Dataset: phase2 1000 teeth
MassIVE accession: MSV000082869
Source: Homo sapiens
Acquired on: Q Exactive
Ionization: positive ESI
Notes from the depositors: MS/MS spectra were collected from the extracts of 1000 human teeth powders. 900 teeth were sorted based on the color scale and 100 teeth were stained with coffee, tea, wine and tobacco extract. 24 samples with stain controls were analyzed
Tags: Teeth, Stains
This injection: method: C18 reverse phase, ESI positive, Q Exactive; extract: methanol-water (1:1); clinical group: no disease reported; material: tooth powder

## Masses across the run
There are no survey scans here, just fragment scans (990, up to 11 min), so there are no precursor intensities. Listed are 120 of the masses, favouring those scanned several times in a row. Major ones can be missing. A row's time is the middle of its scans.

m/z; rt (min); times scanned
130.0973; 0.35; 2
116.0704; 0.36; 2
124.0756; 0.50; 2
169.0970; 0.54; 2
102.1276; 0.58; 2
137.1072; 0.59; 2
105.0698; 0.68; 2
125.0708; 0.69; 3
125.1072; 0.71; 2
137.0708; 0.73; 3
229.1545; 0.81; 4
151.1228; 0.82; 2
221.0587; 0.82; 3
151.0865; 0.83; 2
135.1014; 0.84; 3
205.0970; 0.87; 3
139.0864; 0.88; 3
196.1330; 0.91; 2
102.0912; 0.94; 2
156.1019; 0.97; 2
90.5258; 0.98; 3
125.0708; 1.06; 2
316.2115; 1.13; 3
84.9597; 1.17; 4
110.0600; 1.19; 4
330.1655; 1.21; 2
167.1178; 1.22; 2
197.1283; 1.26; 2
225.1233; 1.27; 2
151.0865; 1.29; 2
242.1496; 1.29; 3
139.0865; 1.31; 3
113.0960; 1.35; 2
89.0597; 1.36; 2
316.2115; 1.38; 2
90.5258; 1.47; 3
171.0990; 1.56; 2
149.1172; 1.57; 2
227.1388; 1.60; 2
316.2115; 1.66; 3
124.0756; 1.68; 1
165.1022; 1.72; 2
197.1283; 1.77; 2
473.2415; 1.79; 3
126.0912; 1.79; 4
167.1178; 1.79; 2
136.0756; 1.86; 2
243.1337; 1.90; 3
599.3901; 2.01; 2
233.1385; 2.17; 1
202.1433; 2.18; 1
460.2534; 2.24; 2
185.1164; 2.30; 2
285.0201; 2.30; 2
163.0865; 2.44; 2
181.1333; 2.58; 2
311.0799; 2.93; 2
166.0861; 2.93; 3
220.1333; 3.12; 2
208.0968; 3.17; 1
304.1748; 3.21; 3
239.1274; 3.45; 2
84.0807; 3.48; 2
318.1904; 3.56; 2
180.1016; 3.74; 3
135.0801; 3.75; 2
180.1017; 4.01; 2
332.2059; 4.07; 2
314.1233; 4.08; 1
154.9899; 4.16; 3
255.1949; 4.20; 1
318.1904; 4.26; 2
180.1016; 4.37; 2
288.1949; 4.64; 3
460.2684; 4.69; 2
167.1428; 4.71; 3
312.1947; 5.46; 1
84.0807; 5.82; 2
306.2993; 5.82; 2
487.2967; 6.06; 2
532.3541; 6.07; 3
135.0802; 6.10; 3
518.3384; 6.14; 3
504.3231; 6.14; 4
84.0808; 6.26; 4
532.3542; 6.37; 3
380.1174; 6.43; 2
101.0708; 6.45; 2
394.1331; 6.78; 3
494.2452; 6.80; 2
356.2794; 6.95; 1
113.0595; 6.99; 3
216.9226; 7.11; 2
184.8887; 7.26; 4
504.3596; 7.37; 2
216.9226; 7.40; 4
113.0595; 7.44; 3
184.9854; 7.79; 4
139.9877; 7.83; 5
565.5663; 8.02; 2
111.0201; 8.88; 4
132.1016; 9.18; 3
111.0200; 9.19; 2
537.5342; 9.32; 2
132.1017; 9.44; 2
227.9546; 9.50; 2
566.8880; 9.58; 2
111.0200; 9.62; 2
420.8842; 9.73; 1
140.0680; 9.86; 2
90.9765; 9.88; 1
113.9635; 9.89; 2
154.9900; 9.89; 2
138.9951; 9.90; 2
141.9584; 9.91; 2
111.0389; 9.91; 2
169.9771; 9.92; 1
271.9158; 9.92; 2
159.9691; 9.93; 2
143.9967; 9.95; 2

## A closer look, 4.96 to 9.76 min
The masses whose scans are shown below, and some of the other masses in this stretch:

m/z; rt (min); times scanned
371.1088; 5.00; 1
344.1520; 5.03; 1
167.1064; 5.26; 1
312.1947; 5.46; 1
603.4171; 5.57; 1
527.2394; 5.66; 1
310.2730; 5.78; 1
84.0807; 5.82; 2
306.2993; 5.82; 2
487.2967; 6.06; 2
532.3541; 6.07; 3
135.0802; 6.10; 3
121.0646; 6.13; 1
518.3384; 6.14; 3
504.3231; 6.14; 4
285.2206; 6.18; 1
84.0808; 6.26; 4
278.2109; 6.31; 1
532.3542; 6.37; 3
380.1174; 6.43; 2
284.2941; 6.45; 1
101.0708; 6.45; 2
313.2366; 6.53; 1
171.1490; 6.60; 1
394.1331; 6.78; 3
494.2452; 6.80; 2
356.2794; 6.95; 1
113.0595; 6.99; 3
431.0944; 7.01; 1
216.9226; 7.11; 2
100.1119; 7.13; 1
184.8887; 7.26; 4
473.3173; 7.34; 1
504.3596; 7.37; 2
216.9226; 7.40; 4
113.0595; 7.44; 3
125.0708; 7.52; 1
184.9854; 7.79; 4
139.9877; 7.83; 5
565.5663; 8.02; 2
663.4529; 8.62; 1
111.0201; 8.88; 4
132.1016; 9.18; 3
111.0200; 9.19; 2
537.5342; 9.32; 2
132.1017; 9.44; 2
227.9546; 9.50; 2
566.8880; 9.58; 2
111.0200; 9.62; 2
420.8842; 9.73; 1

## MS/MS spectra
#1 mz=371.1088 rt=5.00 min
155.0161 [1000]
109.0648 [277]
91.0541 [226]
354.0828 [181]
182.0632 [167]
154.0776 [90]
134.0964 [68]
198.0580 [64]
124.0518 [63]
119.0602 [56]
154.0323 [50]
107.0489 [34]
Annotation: C16H23N2O4S2+; most likely C16H19NO4S2 as [M+NH4]+. No structure assigned. Class: Benzene and substituted derivatives.
Ranked candidates for C16H19NO4S2 [M+NH4]+:
  CCN(S(=O)(=O)c1ccc(C)cc1)S(=O)(=O)c1ccc(C)cc1, p=0.49
  CCN(S(=O)(=O)c1ccccc1C)S(=O)(=O)c1ccccc1C, p=0.10
  something else, p=0.41
Assigned peaks:
  91.0541: C7H7+
  109.0648: C7H9O+
  119.0602: C7H7N2+
  134.0964: C9H12N+
  154.0323: C7H8NOS+
  155.0161: C7H7O2S+
  182.0632: C9H12NOS+
  198.0580: C9H12NO2S+
  354.0828: C16H20NO4S2+ loss of NH3

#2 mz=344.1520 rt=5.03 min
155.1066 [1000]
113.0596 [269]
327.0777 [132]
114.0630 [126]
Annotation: By mass alone: 155.1066 C9H15O2+, 113.0596 C6H9O2+. Ranked ion formulas (unconfirmed): C16H26NO5S+, score 0.45.

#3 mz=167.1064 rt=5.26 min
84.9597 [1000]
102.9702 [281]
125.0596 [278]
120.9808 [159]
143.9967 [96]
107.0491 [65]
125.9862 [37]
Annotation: Tentative composition C10H15O2+. Some main peaks are unassigned, so the spectrum may be mixed.

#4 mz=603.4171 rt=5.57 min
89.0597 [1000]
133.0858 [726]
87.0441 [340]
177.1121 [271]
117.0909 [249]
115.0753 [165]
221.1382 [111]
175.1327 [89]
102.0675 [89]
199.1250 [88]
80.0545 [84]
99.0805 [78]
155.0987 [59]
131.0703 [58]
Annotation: By mass alone: 133.0858 C6H13O3+, 131.0703 C6H11O3+, 117.0909 C6H13O2+, 115.0753 C6H11O2+, 99.0805 C6H11O+, 89.0597 C4H9O2+, 87.0441 C4H7O2+. Commonly read as 133.0858 (polyethylene glycol unit), 89.0597 (polyethylene glycol unit), though other structures fit.

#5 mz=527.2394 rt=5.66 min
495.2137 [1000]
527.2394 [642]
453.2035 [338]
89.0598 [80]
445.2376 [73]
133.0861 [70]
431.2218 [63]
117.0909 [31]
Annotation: Losses from the precursor: CH4O to 495.2137. By mass alone: 133.0861 C6H13O3+, 89.0598 C4H9O2+.

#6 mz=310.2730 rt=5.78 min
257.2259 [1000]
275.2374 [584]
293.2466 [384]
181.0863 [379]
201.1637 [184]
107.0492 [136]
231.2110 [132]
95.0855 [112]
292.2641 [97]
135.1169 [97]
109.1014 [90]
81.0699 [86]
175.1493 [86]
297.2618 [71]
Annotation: The ion is C19H36NO2+. Class: Steroids and steroid derivatives.
Assigned peaks:
  81.0699: C6H9+
  95.0855: C7H11+
  107.0492: C7H7O+
  109.1014: C8H13+
  135.1169: C10H15+
  231.2110: C17H27+
  257.2259: C19H29+ loss of 2 H2O + NH3
  275.2374: C19H31O+ loss of H2O + NH3
  292.2641: C19H34NO+ loss of H2O
  293.2466: C19H33O2+ loss of NH3

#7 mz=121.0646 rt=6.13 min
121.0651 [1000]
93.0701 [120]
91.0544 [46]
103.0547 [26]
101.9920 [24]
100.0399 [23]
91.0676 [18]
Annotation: The ion is C8H9O+.
Assigned peaks:
  91.0544: C7H7+ loss of CH2O
  93.0701: C7H9+ loss of CO
  103.0547: C8H7+ loss of H2O
  121.0651: precursor

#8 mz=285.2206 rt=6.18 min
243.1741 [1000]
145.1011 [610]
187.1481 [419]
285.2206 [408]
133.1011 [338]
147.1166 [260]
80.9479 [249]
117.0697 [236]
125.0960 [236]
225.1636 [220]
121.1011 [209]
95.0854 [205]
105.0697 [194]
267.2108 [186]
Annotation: The ion is C20H29O+. Class: Prenol lipids.
Assigned peaks:
  95.0854: C7H11+
  105.0697: C8H9+
  117.0697: C9H9+
  121.1011: C9H13+
  125.0960: C8H13O+
  133.1011: C10H13+
  145.1011: C11H13+
  147.1166: C11H15+
  187.1481: C14H19+ loss of C6H10O
  225.1636: C17H21+ loss of C3H8O
  243.1741: C17H23O+ loss of C3H6
  267.2108: C20H27+ loss of H2O
  285.2206: precursor

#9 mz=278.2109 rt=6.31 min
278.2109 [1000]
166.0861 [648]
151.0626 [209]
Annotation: [M+H]+ of C17H27NO2: 2-Ethylhexyl 4-(dimethylamino)benzoate, CCCCC(CC)COC(=O)c1ccc(N(C)C)cc1. Class: Benzene and substituted derivatives.
Ranked candidates for C17H27NO2 [M+H]+:
  2-Ethylhexyl 4-(dimethylamino)benzoate, CCCCC(CC)COC(=O)c1ccc(N(C)C)cc1, p=0.93
  something else, p=0.07
Assigned peaks:
  151.0626: C8H9NO2+•
  166.0861: C9H12NO2+ (*OC(=O)c1ccc(N(C)C)cc1)
  278.2109: precursor

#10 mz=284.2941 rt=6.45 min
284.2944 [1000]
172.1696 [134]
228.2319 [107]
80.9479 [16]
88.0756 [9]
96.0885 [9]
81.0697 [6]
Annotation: The ion is C18H38NO+.
Assigned peaks:
  81.0697: C6H9+
  88.0756: C4H10NO+
  172.1696: C10H22NO+
  228.2319: C14H30NO+ loss of C4H8
  284.2944: precursor

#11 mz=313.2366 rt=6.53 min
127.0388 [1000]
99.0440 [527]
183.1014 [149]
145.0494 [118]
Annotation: C18H33O4+; most likely C18H32O4 as [M+H]+. No structure assigned. Class: Fatty Acyls.
Assigned peaks:
  99.0440: C5H7O2+
  127.0388: C6H7O3+
  145.0494: C6H9O4+
  183.1014: C10H15O3+

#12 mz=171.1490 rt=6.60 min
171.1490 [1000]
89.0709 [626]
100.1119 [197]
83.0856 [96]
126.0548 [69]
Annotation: C9H19N2O+; most likely C9H18N2O as [M+H]+. No structure assigned.
Ranked candidates for C9H18N2O [M+H]+:
  1-Cyclohexyl-3-ethylurea, CCNC(=O)NC1CCCCC1, p=0.24
  2-amino-N-cyclohexylpropanamide, CC(N)C(=O)NC1CCCCC1, p=0.07
  something else, p=0.69
Assigned peaks:
  83.0856: C6H11+ loss of C3H8N2O
  89.0709: C3H9N2O+ loss of C6H10
  100.1119: C6H14N+ loss of C3H5NO
  171.1490: precursor

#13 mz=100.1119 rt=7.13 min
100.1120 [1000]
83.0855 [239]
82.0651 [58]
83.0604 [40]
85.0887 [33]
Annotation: The ion is C6H14N+.
Assigned peaks:
  83.0855: C6H11+ loss of NH3
  100.1120: precursor

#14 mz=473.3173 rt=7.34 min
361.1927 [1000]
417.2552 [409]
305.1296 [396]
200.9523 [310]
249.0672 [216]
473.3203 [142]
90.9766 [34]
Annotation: C29H46O3P+; most likely C29H45O3P as [M+H]+. No structure assigned. Class: Benzene and substituted derivatives.
Ranked candidates for C29H45O3P [M+H]+:
  CC(C)(C)c1ccc(OP(C)(=O)Oc2ccc(C(C)(C)C)cc2C(C)(C)C)c(C(C)(C)C)c1, p=0.25
  bis(2,4-ditert-butylphenyl) methyl phosphite, COP(Oc1ccc(C(C)(C)C)cc1C(C)(C)C)Oc1ccc(C(C)(C)C)cc1C(C)(C)C, p=0.14
  Cc1cc(C(C)(C)C)c(OP(O)Oc2ccc(C(C)(C)C)cc2C(C)(C)C)c(C(C)(C)C)c1, p=0.11
  something else, p=0.50
Assigned peaks:
  249.0672: C13H14O3P+
  305.1296: C17H22O3P+
  361.1927: C21H30O3P+
  417.2552: C25H38O3P+ loss of C4H8
  473.3203: precursor

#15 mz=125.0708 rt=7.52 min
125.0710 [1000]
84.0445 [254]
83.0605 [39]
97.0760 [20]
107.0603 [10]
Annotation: The ion is C6H9N2O+.
Assigned peaks:
  83.0605: C4H7N2+ loss of C2H2O
  84.0445: C4H6NO+ loss of C2H3N
  97.0760: C5H9N2+ loss of CO
  125.0710: precursor

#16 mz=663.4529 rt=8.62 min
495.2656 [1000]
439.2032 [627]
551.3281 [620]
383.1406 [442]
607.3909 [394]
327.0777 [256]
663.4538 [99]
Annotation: Level 2: Tris(2,4-di-tert-butylphenyl)phosphate | C42H63O4P | [M+H]+ | CC(C)(C)c1ccc(OP(=O)(Oc2ccc(C(C)(C)C)cc2C(C)(C)C)Oc2ccc(C(C)(C)C)cc2C(C)(C)C)c(C(C)(C)C)c1. Class: Organic acids and derivatives / Organic phosphoric acids and derivatives.
Assigned peaks:
  383.1406: C22H24O4P+
  439.2032: C26H32O4P+
  495.2656: C30H40O4P+
  551.3281: C34H48O4P+
  607.3909: C38H56O4P+ loss of C4H8
  663.4538: precursor

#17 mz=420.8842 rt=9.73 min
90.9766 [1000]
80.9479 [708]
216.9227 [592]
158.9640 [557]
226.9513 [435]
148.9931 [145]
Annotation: Reads as inorganic or metal-containing ion.

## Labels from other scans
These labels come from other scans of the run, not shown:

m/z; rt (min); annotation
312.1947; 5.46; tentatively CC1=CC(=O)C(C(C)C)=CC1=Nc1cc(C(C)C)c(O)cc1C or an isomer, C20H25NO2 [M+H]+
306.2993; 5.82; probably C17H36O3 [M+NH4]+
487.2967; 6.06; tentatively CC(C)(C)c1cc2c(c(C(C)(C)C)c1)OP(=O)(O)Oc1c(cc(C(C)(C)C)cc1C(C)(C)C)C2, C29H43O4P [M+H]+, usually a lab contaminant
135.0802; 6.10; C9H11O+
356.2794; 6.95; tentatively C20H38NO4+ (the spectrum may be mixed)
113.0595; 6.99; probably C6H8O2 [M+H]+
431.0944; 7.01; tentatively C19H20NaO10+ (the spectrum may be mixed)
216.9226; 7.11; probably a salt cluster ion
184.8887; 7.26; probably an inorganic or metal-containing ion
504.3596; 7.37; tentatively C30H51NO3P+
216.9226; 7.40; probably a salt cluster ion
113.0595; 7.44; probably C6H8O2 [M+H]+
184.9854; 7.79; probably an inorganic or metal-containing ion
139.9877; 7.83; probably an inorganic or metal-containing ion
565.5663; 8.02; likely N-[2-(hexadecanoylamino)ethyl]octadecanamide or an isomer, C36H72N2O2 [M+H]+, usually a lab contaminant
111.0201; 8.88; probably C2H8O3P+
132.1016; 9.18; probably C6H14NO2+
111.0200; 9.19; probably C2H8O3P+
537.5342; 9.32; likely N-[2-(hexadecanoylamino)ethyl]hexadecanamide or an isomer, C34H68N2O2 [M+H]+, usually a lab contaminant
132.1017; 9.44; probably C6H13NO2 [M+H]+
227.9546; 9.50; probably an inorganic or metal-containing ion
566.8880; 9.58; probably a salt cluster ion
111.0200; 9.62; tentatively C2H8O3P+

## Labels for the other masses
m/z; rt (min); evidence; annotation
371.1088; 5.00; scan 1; probably C16H19NO4S2 [M+NH4]+
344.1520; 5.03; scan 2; no label
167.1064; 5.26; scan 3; tentatively C10H15O2+ (the spectrum may be mixed)
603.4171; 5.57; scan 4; no label
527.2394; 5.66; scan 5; no label
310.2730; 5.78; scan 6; C19H36NO2+
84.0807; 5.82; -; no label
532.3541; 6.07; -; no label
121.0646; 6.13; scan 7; C8H9O+
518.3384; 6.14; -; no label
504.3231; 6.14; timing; probably [M+NH4]+ of the molecule that gives 487.2967 (C29H43O4P), usually a lab contaminant
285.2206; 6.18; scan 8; C20H29O+
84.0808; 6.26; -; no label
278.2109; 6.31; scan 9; 2-Ethylhexyl 4-(dimethylamino)benzoate, C17H27NO2 [M+H]+
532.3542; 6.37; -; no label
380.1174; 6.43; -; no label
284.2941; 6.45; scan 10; C18H38NO+
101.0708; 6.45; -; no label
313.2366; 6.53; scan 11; probably C18H32O4 [M+H]+
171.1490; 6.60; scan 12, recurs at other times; probably C9H18N2O [M+H]+ (perhaps background, or a peak's tail)
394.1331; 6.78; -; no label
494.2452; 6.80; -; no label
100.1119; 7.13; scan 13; C6H14N+
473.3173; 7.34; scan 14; probably C29H45O3P [M+H]+
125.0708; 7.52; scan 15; C6H9N2O+
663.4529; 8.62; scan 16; putatively Tris(2,4-di-tert-butylphenyl)phosphate, C42H63O4P [M+H]+, usually a lab contaminant
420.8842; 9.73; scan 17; probably an inorganic or metal-containing ion

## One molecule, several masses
- At 6.06 min, 2 masses probably come from one molecule, tentatively CC(C)(C)c1cc2c(c(C(C)(C)C)c1)OP(=O)(O)Oc1c(cc(C(C)(C)C)cc1C(C)(C)C)C2 (C29H43O4P), usually a lab contaminant: 487.2967 [M+H]+ and 504.3231 [M+NH4]+.